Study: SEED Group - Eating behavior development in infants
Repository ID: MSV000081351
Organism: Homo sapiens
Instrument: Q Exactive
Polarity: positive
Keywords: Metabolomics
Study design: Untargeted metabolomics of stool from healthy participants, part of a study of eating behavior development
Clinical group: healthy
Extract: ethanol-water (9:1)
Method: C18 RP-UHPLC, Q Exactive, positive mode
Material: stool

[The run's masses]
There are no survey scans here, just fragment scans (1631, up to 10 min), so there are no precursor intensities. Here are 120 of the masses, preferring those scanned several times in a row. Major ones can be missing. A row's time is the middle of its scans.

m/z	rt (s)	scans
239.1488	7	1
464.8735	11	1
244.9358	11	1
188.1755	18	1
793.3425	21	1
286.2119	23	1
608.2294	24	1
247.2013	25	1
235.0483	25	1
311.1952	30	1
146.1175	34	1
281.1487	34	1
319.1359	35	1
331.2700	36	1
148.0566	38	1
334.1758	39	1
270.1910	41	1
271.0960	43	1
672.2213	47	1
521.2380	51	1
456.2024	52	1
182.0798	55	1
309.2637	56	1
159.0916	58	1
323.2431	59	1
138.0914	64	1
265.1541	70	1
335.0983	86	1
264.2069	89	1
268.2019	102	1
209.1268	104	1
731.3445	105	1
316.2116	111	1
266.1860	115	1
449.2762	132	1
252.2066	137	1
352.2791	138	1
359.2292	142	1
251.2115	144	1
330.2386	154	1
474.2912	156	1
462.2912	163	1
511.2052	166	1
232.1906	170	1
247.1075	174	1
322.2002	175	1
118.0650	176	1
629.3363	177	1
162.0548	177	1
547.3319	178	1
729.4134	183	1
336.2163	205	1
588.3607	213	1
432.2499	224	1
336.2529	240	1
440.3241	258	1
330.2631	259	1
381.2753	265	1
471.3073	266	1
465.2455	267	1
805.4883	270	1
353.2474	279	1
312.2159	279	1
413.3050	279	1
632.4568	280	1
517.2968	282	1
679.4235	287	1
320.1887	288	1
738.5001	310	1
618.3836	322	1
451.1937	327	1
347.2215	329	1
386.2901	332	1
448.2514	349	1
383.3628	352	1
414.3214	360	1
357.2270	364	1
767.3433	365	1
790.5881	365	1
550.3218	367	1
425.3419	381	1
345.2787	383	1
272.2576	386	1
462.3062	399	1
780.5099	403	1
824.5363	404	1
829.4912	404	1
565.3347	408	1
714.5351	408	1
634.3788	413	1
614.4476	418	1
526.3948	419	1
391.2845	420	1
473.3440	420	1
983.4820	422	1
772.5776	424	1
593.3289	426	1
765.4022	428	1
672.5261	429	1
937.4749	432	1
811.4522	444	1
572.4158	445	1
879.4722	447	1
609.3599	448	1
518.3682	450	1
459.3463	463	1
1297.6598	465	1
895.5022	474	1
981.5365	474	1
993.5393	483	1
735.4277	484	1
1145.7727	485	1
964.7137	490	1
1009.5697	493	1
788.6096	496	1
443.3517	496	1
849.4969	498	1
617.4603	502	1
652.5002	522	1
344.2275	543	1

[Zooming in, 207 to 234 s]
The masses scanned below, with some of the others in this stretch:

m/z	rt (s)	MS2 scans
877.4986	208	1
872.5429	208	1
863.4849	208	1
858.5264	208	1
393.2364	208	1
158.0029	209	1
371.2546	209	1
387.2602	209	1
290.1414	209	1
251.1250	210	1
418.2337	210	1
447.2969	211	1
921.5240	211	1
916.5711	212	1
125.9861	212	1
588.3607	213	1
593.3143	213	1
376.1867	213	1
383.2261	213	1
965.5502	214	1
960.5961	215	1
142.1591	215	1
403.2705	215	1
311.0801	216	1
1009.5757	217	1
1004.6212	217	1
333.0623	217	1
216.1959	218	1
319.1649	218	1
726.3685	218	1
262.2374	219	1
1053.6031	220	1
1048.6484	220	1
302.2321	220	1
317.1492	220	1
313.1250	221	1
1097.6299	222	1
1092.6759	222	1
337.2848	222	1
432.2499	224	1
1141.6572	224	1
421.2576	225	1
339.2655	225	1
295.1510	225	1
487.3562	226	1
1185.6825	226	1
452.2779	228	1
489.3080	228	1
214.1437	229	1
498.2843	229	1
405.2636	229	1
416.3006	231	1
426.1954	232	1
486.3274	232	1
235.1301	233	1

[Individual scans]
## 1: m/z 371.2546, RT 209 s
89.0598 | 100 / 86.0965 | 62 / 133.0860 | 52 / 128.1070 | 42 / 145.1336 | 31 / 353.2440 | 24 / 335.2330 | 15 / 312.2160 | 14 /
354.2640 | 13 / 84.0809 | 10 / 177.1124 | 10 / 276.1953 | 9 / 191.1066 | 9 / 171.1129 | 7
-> Ion formula probably C19H35N2O5+.
Annotated peaks:
- 353.2440 C19H33N2O4+
- 335.2330 C19H31N2O3+
- 312.2160 C17H30NO4+
- 276.1953 C17H26NO2+
- 191.1066 C12H15O2+
- 171.1129 C8H15N2O2+
- 145.1336 C7H17N2O+
- 128.1070 C7H14NO+
- 86.0965 C5H12N+
- 84.0809 C5H10N+

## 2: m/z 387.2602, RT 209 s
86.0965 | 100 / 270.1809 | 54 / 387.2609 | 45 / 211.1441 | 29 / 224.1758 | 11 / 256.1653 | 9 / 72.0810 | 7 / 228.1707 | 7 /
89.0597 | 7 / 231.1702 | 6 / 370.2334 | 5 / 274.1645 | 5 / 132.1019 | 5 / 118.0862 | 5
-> C18H35N4O5+; most likely C18H34N4O5 as [M+H]+. No structure assigned. Class: Carboxylic acids and derivatives.
Annotated peaks:
- 387.2609 C18H35N4O5+ precursor
- 370.2334 C18H32N3O5+
- 274.1645 C13H24NO5+
- 270.1809 C13H24N3O3+
- 256.1653 C12H22N3O3+
- 231.1702 C11H23N2O3+
- 228.1707 C11H22N3O2+
- 224.1758 C12H22N3O+
- 211.1441 C11H19N2O2+
- 132.1019 C6H14NO2+
- 118.0862 C5H12NO2+
- 86.0965 C5H12N+
- 72.0810 C4H10N+

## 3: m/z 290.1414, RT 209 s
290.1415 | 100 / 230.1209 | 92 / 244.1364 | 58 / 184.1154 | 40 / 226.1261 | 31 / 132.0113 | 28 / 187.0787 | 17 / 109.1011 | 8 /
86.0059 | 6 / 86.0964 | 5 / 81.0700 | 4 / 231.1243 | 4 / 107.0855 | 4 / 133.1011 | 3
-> C13H24NO4S+; most likely C13H23NO4S as [M+H]+. No structure assigned. Class: Carboxylic acids and derivatives.
Annotated peaks:
- 290.1415 C13H24NO4S+ precursor
- 244.1364 C12H22NO2S+
- 230.1209 C11H20NO2S+
- 226.1261 C12H20NOS+
- 187.0787 C9H15O2S+
- 184.1154 C10H18NS+
- 132.0113 C4H6NO2S+
- 109.1011 C8H13+
- 107.0855 C8H11+
- 86.0964 C5H12N+
- 86.0059 C3H4NS+
- 81.0700 C6H9+

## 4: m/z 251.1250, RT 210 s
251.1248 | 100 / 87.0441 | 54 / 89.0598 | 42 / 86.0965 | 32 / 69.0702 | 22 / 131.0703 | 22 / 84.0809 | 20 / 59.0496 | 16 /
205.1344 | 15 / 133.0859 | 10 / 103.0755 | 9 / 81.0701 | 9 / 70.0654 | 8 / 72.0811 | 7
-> Low-mass fragments fit 103.0755 C5H11O2+, 89.0598 C4H9O2+, 87.0441 C4H7O2+, 86.0965 C5H12N+, 84.0809 C5H10N+, 81.0701 C6H9+, 72.0811 C4H10N+, 70.0654 C4H8N+, 69.0702 C5H9+, 59.0496 C3H7O+. Often a marker: 89.0598 (polyethylene glycol unit), 86.0965 (leucine or isoleucine immonium), 84.0809 (lysine or pipecolate immonium); isomers are possible.

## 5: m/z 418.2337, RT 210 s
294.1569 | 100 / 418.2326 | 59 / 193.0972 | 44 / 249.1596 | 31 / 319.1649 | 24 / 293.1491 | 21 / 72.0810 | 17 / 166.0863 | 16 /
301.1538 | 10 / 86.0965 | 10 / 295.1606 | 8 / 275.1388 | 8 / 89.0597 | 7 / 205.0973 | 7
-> Ranked ion formulas (unconfirmed): C22H32N3O5+, score 0.81. If right, neutral C22H31N3O5, [M+H]+. Under C22H32N3O5+: assigned product ions: 319.1649 C17H23N2O4+, 301.1538 C17H21N2O3+, 293.1491 C15H21N2O4+, 275.1388 C15H19N2O3+, 249.1596 C14H21N2O2+, 205.0973 C11H13N2O2+, 193.0972 C10H13N2O2+, 166.0863 C9H12NO2+, 86.0965 C5H12N+, 72.0810 C4H10N+.

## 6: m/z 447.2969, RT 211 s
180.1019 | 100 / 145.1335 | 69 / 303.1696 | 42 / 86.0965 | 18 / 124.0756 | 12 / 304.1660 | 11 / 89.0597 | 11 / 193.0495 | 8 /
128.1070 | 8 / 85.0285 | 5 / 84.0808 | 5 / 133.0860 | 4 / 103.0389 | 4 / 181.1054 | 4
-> Low-mass fragments fit 89.0597 C4H9O2+, 86.0965 C5H12N+. Often a marker: 86.0965 (leucine or isoleucine immonium); isomers are possible. Ranked ion formulas (unconfirmed): C24H39N4O4+, score 0.11.

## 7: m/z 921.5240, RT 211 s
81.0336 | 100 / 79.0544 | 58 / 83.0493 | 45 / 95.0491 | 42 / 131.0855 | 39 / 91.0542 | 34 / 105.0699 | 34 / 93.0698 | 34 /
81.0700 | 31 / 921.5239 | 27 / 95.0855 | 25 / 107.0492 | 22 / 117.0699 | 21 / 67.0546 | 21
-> [M+Na]+ of C40H82O21; best candidate, uncertain: OCCOCCOCCOCCOCCOCCOCCOCCOCCOCCOCCOCCOCCOCCOCCOCCOCCOCCOCCOCCO. This scan alone may not settle the call.
Annotated peaks:
- 921.5239 C40H82NaO21+ precursor
- 131.0855 C10H11+
- 117.0699 C9H9+
- 107.0492 C7H7O+
- 105.0699 C8H9+
- 95.0855 C7H11+
- 95.0491 C6H7O+
- 93.0698 C7H9+
- 91.0542 C7H7+
- 83.0493 C5H7O+
- 81.0700 C6H9+
- 81.0336 C5H5O+
- 79.0544 C6H7+
- 67.0546 C5H7+
Ranked candidates for C40H82O21 [M+Na]+:
- OCCOCCOCCOCCOCCOCCOCCOCCOCCOCCOCCOCCOCCOCCOCCOCCOCCOCCOCCOCCO, p=0.60
- not listed, p=0.40

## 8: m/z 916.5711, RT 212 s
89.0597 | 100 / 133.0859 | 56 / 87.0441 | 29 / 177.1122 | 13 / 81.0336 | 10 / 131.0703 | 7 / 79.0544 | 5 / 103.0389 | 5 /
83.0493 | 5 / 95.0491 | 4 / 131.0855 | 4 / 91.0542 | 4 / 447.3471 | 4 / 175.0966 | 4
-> Elutes with scan 7, and the two masses fit one molecule, C40H82O21, as [M+Na]+ there and [M+NH4]+ here. [M+NH4]+ of C40H82O21; best candidate, uncertain: OCCOCCOCCOCCOCCOCCOCCOCCOCCOCCOCCOCCOCCOCCOCCOCCOCCOCCOCCOCCO. This scan alone may not settle the call.
Annotated peaks:
- 447.3471 C28H47O4+
- 177.1122 C8H17O4+
- 131.0855 C10H11+
- 131.0703 C6H11O3+
- 103.0389 C4H7O3+
- 95.0491 C6H7O+
- 91.0542 C7H7+
- 89.0597 C4H9O2+
- 87.0441 C4H7O2+
- 83.0493 C5H7O+
- 81.0336 C5H5O+
- 79.0544 C6H7+
Ranked candidates for C40H82O21 [M+NH4]+:
- OCCOCCOCCOCCOCCOCCOCCOCCOCCOCCOCCOCCOCCOCCOCCOCCOCCOCCOCCOCCO, p=0.69
- not listed, p=0.31

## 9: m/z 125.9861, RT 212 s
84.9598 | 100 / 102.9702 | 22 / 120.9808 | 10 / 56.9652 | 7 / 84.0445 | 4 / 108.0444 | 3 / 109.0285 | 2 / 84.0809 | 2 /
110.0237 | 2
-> Reads as calcium adduct ion (CaC3H4NO2+).

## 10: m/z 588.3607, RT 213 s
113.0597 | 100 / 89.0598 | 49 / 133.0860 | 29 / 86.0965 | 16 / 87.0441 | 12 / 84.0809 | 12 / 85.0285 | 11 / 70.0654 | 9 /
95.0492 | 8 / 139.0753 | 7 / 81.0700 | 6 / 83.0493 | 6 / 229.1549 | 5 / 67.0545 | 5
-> [M+NH4]+ of C26H50O13; best candidate, uncertain: C=C(C)C(=O)OCCOCCOCCOCCOCCOCCOCCOCCOCCOCCOCCO. This scan alone may not settle the call.
Annotated peaks:
- 139.0753 C8H11O2+
- 113.0597 C6H9O2+
- 95.0492 C6H7O+
- 89.0598 C4H9O2+
- 87.0441 C4H7O2+
- 85.0285 C4H5O2+
- 83.0493 C5H7O+
- 81.0700 C6H9+
- 67.0545 C5H7+
Ranked candidates for C26H50O13 [M+NH4]+:
- C=C(C)C(=O)OCCOCCOCCOCCOCCOCCOCCOCCOCCOCCOCCO, p=0.59
- not listed, p=0.41

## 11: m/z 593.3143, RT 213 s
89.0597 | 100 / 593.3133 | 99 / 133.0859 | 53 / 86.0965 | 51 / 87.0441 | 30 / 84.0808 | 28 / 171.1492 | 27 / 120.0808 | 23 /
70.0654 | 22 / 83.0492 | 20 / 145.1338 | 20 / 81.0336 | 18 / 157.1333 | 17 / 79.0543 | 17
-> Appears at about the same time as scan 10, and together they fit one molecule, C26H50O13, as [M+NH4]+ there and [M+Na]+ here. From this scan alone: Low-mass fragments fit 145.1338 C7H17N2O+, 120.0808 C8H10N+, 89.0597 C4H9O2+, 87.0441 C4H7O2+, 86.0965 C5H12N+, 84.0808 C5H10N+, 83.0492 C5H7O+, 81.0336 C5H5O+, 79.0543 C6H7+, 70.0654 C4H8N+. Often a marker: 120.0808 (phenylalanine immonium), 89.0597 (polyethylene glycol unit), 86.0965 (leucine or isoleucine immonium); isomers are possible.

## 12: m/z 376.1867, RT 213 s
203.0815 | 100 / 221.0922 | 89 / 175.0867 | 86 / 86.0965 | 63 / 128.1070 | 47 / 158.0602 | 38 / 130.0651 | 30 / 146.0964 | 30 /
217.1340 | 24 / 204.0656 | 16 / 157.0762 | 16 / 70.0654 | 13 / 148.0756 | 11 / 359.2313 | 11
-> C19H26N3O5+; most likely C19H25N3O5 as [M+H]+. No structure assigned. Class: Carboxylic acids and derivatives.
Annotated peaks:
- 221.0922 C11H13N2O3+
- 217.1340 C13H17N2O+
- 204.0656 C11H10NO3+
- 203.0815 C11H11N2O2+
- 175.0867 C10H11N2O+
- 158.0602 C10H8NO+
- 157.0762 C10H9N2+
- 148.0756 C9H10NO+
- 146.0964 C10H12N+
- 130.0651 C9H8N+
- 128.1070 C7H14NO+
- 86.0965 C5H12N+
- 70.0654 C4H8N+

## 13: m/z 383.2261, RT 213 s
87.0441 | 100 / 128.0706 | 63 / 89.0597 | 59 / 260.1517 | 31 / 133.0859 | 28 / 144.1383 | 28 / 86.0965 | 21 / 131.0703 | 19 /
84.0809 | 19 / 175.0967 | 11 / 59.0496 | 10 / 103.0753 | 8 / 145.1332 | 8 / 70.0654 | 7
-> Low-mass fragments fit 89.0597 C4H9O2+, 87.0441 C4H7O2+, 86.0965 C5H12N+, 84.0809 C5H10N+, 70.0654 C4H8N+, 59.0496 C3H7O+. Often a marker: 89.0597 (polyethylene glycol unit), 86.0965 (leucine or isoleucine immonium), 84.0809 (lysine or pipecolate immonium); isomers are possible.

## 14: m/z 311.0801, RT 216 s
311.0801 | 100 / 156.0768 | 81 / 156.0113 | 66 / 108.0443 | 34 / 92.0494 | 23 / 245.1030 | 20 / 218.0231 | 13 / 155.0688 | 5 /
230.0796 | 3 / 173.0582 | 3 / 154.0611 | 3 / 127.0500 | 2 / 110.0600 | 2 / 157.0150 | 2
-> Sulfadimethoxine, C12H14N4O4S, [M+H]+, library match (level 2). SMILES COc1cc(NS(=O)(=O)c2ccc(N)cc2)nc(OC)n1 The isomer Sulfadoxine (COc1ncnc(NS(=O)(=O)c2ccc(N)cc2)c1OC) fits about as well. Class: Benzenoids > Benzene and substituted derivatives.
Annotated peaks:
- 311.0801 C12H15N4O4S+ precursor
- 245.1030 C12H13N4O2+
- 218.0231 C6H8N3O4S+
- 156.0768 C6H10N3O2+
- 156.0113 C6H6NO2S+
- 154.0611 C6H8N3O2+
- 127.0500 C5H7N2O2+
- 110.0600 C6H8NO+
- 108.0443 C6H6NO+
- 92.0494 C6H6N+

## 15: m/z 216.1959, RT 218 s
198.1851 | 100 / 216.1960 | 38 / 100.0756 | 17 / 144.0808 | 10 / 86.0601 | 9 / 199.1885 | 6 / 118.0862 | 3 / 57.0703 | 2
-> C12H26NO2+; most likely C12H25NO2 as [M+H]+. No structure assigned.
Annotated peaks:
- 216.1960 C12H26NO2+ precursor
- 198.1851 C12H24NO+
- 100.0756 C5H10NO+
- 86.0601 C4H8NO+

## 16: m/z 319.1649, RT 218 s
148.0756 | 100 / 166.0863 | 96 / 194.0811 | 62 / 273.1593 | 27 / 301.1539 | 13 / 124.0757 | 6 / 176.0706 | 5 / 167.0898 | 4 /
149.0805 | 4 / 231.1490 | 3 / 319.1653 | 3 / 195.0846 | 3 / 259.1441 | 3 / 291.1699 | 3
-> C17H23N2O4+; most likely C17H22N2O4 as [M+H]+. No structure assigned.
Annotated peaks:
- 319.1653 C17H23N2O4+ precursor
- 301.1539 C17H21N2O3+
- 273.1593 C16H21N2O2+
- 194.0811 C10H12NO3+
- 176.0706 C10H10NO2+
- 166.0863 C9H12NO2+
- 148.0756 C9H10NO+
- 124.0757 C7H10NO+

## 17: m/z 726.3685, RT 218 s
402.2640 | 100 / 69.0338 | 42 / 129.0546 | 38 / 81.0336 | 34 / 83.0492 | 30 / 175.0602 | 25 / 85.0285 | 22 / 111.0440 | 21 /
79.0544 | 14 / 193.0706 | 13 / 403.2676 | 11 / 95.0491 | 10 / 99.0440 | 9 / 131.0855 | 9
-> Ion formula probably C36H56NO14+.
Annotated peaks:
- 402.2640 C24H36NO4+
- 193.0706 C7H13O6+
- 175.0602 C7H11O5+
- 131.0855 C10H11+
- 129.0546 C6H9O3+
- 111.0440 C6H7O2+
- 99.0440 C5H7O2+
- 95.0491 C6H7O+
- 85.0285 C4H5O2+
- 83.0492 C5H7O+
- 81.0336 C5H5O+
- 79.0544 C6H7+
- 69.0338 C4H5O+

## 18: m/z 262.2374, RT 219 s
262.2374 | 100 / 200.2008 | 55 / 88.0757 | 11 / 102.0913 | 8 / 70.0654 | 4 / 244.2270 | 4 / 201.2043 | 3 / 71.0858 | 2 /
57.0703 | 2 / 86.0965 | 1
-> Composition C14H32NO3+; not identified further. Class: Organonitrogen compounds.
Annotated peaks:
- 262.2374 C14H32NO3+ precursor
- 244.2270 C14H30NO2+
- 200.2008 C12H26NO+
- 102.0913 C5H12NO+
- 88.0757 C4H10NO+
- 70.0654 C4H8N+

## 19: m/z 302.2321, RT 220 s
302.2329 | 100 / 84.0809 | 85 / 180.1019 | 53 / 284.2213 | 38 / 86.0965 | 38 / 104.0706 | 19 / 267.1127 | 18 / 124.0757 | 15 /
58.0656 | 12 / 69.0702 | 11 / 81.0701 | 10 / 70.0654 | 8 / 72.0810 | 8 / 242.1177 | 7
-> Ion formula probably C16H32NO4+.
Annotated peaks:
- 302.2329 C16H32NO4+ precursor
- 284.2213 C16H30NO3+
- 124.0757 C7H10NO+
- 104.0706 C4H10NO2+
- 86.0965 C5H12N+
- 84.0809 C5H10N+
- 81.0701 C6H9+
- 72.0810 C4H10N+
- 70.0654 C4H8N+
- 69.0702 C5H9+
- 58.0656 C3H8N+

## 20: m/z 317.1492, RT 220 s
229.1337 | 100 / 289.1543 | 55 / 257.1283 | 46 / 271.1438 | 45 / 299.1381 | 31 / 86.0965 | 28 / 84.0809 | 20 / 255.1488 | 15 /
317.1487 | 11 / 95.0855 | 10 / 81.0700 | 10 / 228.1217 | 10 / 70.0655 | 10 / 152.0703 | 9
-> Composition C17H21N2O4+; not identified further.
Annotated peaks:
- 317.1487 C17H21N2O4+ precursor
- 299.1381 C17H19N2O3+
- 289.1543 C16H21N2O3+
- 271.1438 C16H19N2O2+
- 257.1283 C15H17N2O2+
- 255.1488 C16H19N2O+
- 229.1337 C14H17N2O+
- 152.0703 C8H10NO2+
- 95.0855 C7H11+
- 86.0965 C5H12N+
- 84.0809 C5H10N+
- 81.0700 C6H9+
- 70.0655 C4H8N+

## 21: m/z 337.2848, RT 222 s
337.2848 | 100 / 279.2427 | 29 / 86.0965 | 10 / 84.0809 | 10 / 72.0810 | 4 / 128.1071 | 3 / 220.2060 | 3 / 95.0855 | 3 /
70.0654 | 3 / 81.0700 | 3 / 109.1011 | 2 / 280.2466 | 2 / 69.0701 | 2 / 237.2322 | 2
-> Composition C20H37N2O2+; not identified further.
Annotated peaks:
- 337.2848 C20H37N2O2+ precursor
- 279.2427 C17H31N2O+
- 237.2322 C15H29N2+
- 220.2060 C15H26N+
- 128.1071 C7H14NO+
- 109.1011 C8H13+
- 95.0855 C7H11+
- 86.0965 C5H12N+
- 84.0809 C5H10N+
- 81.0700 C6H9+
- 72.0810 C4H10N+
- 70.0654 C4H8N+
- 69.0701 C5H9+

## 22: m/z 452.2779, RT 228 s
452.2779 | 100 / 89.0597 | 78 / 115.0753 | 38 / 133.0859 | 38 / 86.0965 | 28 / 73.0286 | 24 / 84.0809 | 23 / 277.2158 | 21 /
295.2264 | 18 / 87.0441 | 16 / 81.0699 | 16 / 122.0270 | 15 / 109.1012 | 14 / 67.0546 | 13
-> Low-mass fragments fit 109.1012 C8H13+, 89.0597 C4H9O2+, 87.0441 C4H7O2+, 86.0965 C5H12N+, 84.0809 C5H10N+, 81.0699 C6H9+, 73.0286 C3H5O2+, 67.0546 C5H7+. Often a marker: 89.0597 (polyethylene glycol unit), 86.0965 (leucine or isoleucine immonium), 84.0809 (lysine or pipecolate immonium); isomers are possible. Ranked ion formulas (unconfirmed): C21H43NO7P+, score 0.17.

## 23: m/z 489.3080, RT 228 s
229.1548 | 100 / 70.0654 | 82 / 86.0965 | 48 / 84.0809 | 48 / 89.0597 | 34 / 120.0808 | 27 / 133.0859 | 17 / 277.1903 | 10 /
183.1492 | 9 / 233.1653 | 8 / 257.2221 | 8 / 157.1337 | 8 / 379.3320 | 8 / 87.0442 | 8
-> C26H41N4O5+; most likely C26H40N4O5 as [M+H]+. No structure assigned.
Annotated peaks:
- 277.1903 C16H25N2O2+
- 257.2221 C14H29N2O2+
- 233.1653 C14H21N2O+
- 229.1548 C11H21N2O3+
- 183.1492 C10H19N2O+
- 157.1337 C8H17N2O+
- 120.0808 C8H10N+
- 87.0442 C4H7O2+
- 86.0965 C5H12N+
- 84.0809 C5H10N+
- 70.0654 C4H8N+

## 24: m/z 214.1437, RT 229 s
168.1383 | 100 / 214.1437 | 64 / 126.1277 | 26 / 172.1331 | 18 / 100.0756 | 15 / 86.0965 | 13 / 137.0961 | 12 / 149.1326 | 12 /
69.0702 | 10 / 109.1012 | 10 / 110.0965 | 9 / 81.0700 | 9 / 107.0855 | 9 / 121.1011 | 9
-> C11H20NO3+; most likely C11H19NO3 as [M+H]+. No structure assigned. Class: Carboxylic acids and derivatives.
Annotated peaks:
- 214.1437 C11H20NO3+ precursor
- 172.1331 C9H18NO2+
- 168.1383 C10H18NO+
- 137.0961 C9H13O+
- 126.1277 C8H16N+
- 110.0965 C7H12N+
- 109.1012 C8H13+
- 107.0855 C8H11+
- 100.0756 C5H10NO+
- 86.0965 C5H12N+
- 81.0700 C6H9+
- 69.0702 C5H9+

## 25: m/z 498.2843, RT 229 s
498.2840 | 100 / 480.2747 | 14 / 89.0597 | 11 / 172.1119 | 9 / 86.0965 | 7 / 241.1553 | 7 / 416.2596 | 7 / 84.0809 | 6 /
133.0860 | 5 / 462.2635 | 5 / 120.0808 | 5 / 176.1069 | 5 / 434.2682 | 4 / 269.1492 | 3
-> Composition C29H40NO6+; not identified further.
Annotated peaks:
- 498.2840 C29H40NO6+ precursor
- 480.2747 C29H38NO5+
- 462.2635 C29H36NO4+
- 434.2682 C28H36NO3+
- 416.2596 C28H34NO2+
- 176.1069 C11H14NO+
- 172.1119 C12H14N+
- 120.0808 C8H10N+
- 86.0965 C5H12N+
- 84.0809 C5H10N+

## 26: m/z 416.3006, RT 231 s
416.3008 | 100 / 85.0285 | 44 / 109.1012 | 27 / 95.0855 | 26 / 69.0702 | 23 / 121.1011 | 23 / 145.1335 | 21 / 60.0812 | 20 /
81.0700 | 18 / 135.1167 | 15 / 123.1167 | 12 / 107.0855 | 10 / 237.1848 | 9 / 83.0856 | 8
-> acylcarnitine; CAR 15:1;O2; C22H41NO6; [M+H]+.
Annotated peaks:
- 416.3008 C22H42NO6+ precursor
- 237.1848 C15H25O2+
- 135.1167 C10H15+
- 123.1167 C9H15+
- 109.1012 C8H13+
- 107.0855 C8H11+
- 95.0855 C7H11+
- 85.0285 C4H5O2+
- 83.0856 C6H11+
- 81.0700 C6H9+
- 69.0702 C5H9+
- 60.0812 C3H10N+

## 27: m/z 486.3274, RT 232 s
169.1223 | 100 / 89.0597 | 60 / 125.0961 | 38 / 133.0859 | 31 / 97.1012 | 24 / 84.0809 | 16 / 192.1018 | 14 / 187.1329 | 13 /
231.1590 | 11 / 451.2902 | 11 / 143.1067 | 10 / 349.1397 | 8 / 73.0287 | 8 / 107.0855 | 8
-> C22H48NO10+; most likely C22H44O10 as [M+NH4]+. No structure assigned.
Annotated peaks:
- 451.2902 C22H43O9+
- 231.1590 C12H23O4+
- 192.1018 C11H14NO2+
- 187.1329 C10H19O3+
- 169.1223 C10H17O2+
- 143.1067 C8H15O2+
- 125.0961 C8H13O+
- 107.0855 C8H11+
- 97.1012 C7H13+
- 89.0597 C4H9O2+
- 73.0287 C3H5O2+

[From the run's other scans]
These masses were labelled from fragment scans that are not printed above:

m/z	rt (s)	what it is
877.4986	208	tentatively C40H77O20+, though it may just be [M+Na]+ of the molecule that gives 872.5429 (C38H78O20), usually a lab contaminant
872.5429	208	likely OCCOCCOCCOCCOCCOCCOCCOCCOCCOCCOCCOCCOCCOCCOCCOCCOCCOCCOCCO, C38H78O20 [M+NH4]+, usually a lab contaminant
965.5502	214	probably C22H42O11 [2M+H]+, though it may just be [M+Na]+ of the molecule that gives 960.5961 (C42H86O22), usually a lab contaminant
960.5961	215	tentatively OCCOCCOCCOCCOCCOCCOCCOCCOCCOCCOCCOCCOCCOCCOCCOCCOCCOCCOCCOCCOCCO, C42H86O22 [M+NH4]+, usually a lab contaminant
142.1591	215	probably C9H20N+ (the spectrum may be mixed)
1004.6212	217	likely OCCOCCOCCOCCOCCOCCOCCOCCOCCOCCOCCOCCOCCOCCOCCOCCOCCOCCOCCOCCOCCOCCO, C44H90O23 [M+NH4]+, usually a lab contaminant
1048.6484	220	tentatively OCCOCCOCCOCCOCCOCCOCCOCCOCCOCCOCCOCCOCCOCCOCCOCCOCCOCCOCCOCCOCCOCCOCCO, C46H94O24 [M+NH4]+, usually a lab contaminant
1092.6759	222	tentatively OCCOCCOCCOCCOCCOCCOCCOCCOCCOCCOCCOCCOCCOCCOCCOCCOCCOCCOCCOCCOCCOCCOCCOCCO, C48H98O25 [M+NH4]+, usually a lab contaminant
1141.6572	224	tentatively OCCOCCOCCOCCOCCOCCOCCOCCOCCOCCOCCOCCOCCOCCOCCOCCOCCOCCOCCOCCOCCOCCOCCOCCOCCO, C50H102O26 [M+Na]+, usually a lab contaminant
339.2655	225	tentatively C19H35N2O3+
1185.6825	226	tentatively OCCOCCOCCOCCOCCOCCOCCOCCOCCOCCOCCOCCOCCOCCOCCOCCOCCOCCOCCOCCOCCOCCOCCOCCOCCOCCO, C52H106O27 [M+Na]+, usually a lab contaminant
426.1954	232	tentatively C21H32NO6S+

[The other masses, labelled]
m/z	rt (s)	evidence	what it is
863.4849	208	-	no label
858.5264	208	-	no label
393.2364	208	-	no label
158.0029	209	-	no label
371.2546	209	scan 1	tentatively C19H35N2O5+
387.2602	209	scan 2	probably C18H34N4O5 [M+H]+
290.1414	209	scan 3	probably C13H23NO4S [M+H]+
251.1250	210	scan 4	no label
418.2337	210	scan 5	no label
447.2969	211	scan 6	no label
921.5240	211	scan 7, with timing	probably [M+Na]+ of the molecule that gives 916.5711 (C40H82O21), usually a lab contaminant
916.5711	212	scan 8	tentatively OCCOCCOCCOCCOCCOCCOCCOCCOCCOCCOCCOCCOCCOCCOCCOCCOCCOCCOCCOCCO, C40H82O21 [M+NH4]+, usually a lab contaminant
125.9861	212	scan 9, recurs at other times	probably a calcium adduct ion (perhaps background, or a peak's tail)
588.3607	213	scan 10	tentatively C=C(C)C(=O)OCCOCCOCCOCCOCCOCCOCCOCCOCCOCCOCCO, C26H50O13 [M+NH4]+, usually a lab contaminant
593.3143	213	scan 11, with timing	probably [M+Na]+ of the molecule that gives 588.3607 (C26H50O13), usually a lab contaminant
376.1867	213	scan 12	probably C19H25N3O5 [M+H]+
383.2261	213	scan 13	no label
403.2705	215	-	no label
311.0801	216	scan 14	putatively Sulfadimethoxine or an isomer, C12H14N4O4S [M+H]+, often an added standard
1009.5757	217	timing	probably [M+Na]+ of the molecule that gives 1004.6212 (C44H90O23), usually a lab contaminant
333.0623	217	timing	probably [M+Na]+ of the molecule that gives 311.0801 (putatively Sulfadimethoxine or an isomer), often an added standard
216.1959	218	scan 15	probably C12H25NO2 [M+H]+
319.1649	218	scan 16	probably C17H22N2O4 [M+H]+
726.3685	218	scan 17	tentatively C36H56NO14+
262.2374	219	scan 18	C14H32NO3+
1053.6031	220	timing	probably [M+Na]+ of the molecule that gives 1048.6484 (C46H94O24), usually a lab contaminant
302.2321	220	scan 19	tentatively C16H32NO4+
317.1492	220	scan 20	C17H21N2O4+
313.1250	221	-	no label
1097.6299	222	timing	probably [M+Na]+ of the molecule that gives 1092.6759 (C48H98O25), usually a lab contaminant
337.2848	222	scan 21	C20H37N2O2+
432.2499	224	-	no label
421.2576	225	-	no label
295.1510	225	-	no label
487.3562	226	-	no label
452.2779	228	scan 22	no label
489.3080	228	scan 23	probably C26H40N4O5 [M+H]+
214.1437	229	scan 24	probably C11H19NO3 [M+H]+
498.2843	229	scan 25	C29H40NO6+
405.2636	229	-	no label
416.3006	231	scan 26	CAR 15:1;O2, C22H41NO6 [M+H]+
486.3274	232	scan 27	probably C22H44O10 [M+NH4]+
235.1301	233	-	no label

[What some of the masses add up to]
- At 212 s, 2 masses probably come from one molecule, tentatively OCCOCCOCCOCCOCCOCCOCCOCCOCCOCCOCCOCCOCCOCCOCCOCCOCCOCCOCCOCCO (C40H82O21), usually a lab contaminant: 916.5711 [M+NH4]+ and 921.5240 [M+Na]+.
- At 213 s, 2 masses probably come from one molecule, tentatively C=C(C)C(=O)OCCOCCOCCOCCOCCOCCOCCOCCOCCOCCOCCO (C26H50O13), usually a lab contaminant: 588.3607 [M+NH4]+ and 593.3143 [M+Na]+.
- At 216 s, 2 masses probably come from one molecule, putatively Sulfadimethoxine or an isomer (C12H14N4O4S), often an added standard: 311.0801 [M+H]+ and 333.0623 [M+Na]+.
- At 217 s, 2 masses probably come from one molecule, likely OCCOCCOCCOCCOCCOCCOCCOCCOCCOCCOCCOCCOCCOCCOCCOCCOCCOCCOCCOCCOCCOCCO (C44H90O23), usually a lab contaminant: 1004.6212 [M+NH4]+ and 1009.5757 [M+Na]+.
- At 220 s, 2 masses probably come from one molecule, tentatively OCCOCCOCCOCCOCCOCCOCCOCCOCCOCCOCCOCCOCCOCCOCCOCCOCCOCCOCCOCCOCCOCCOCCO (C46H94O24), usually a lab contaminant: 1048.6484 [M+NH4]+ and 1053.6031 [M+Na]+.
- At 222 s, 2 masses probably come from one molecule, tentatively OCCOCCOCCOCCOCCOCCOCCOCCOCCOCCOCCOCCOCCOCCOCCOCCOCCOCCOCCOCCOCCOCCOCCOCCO (C48H98O25), usually a lab contaminant: 1092.6759 [M+NH4]+ and 1097.6299 [M+Na]+.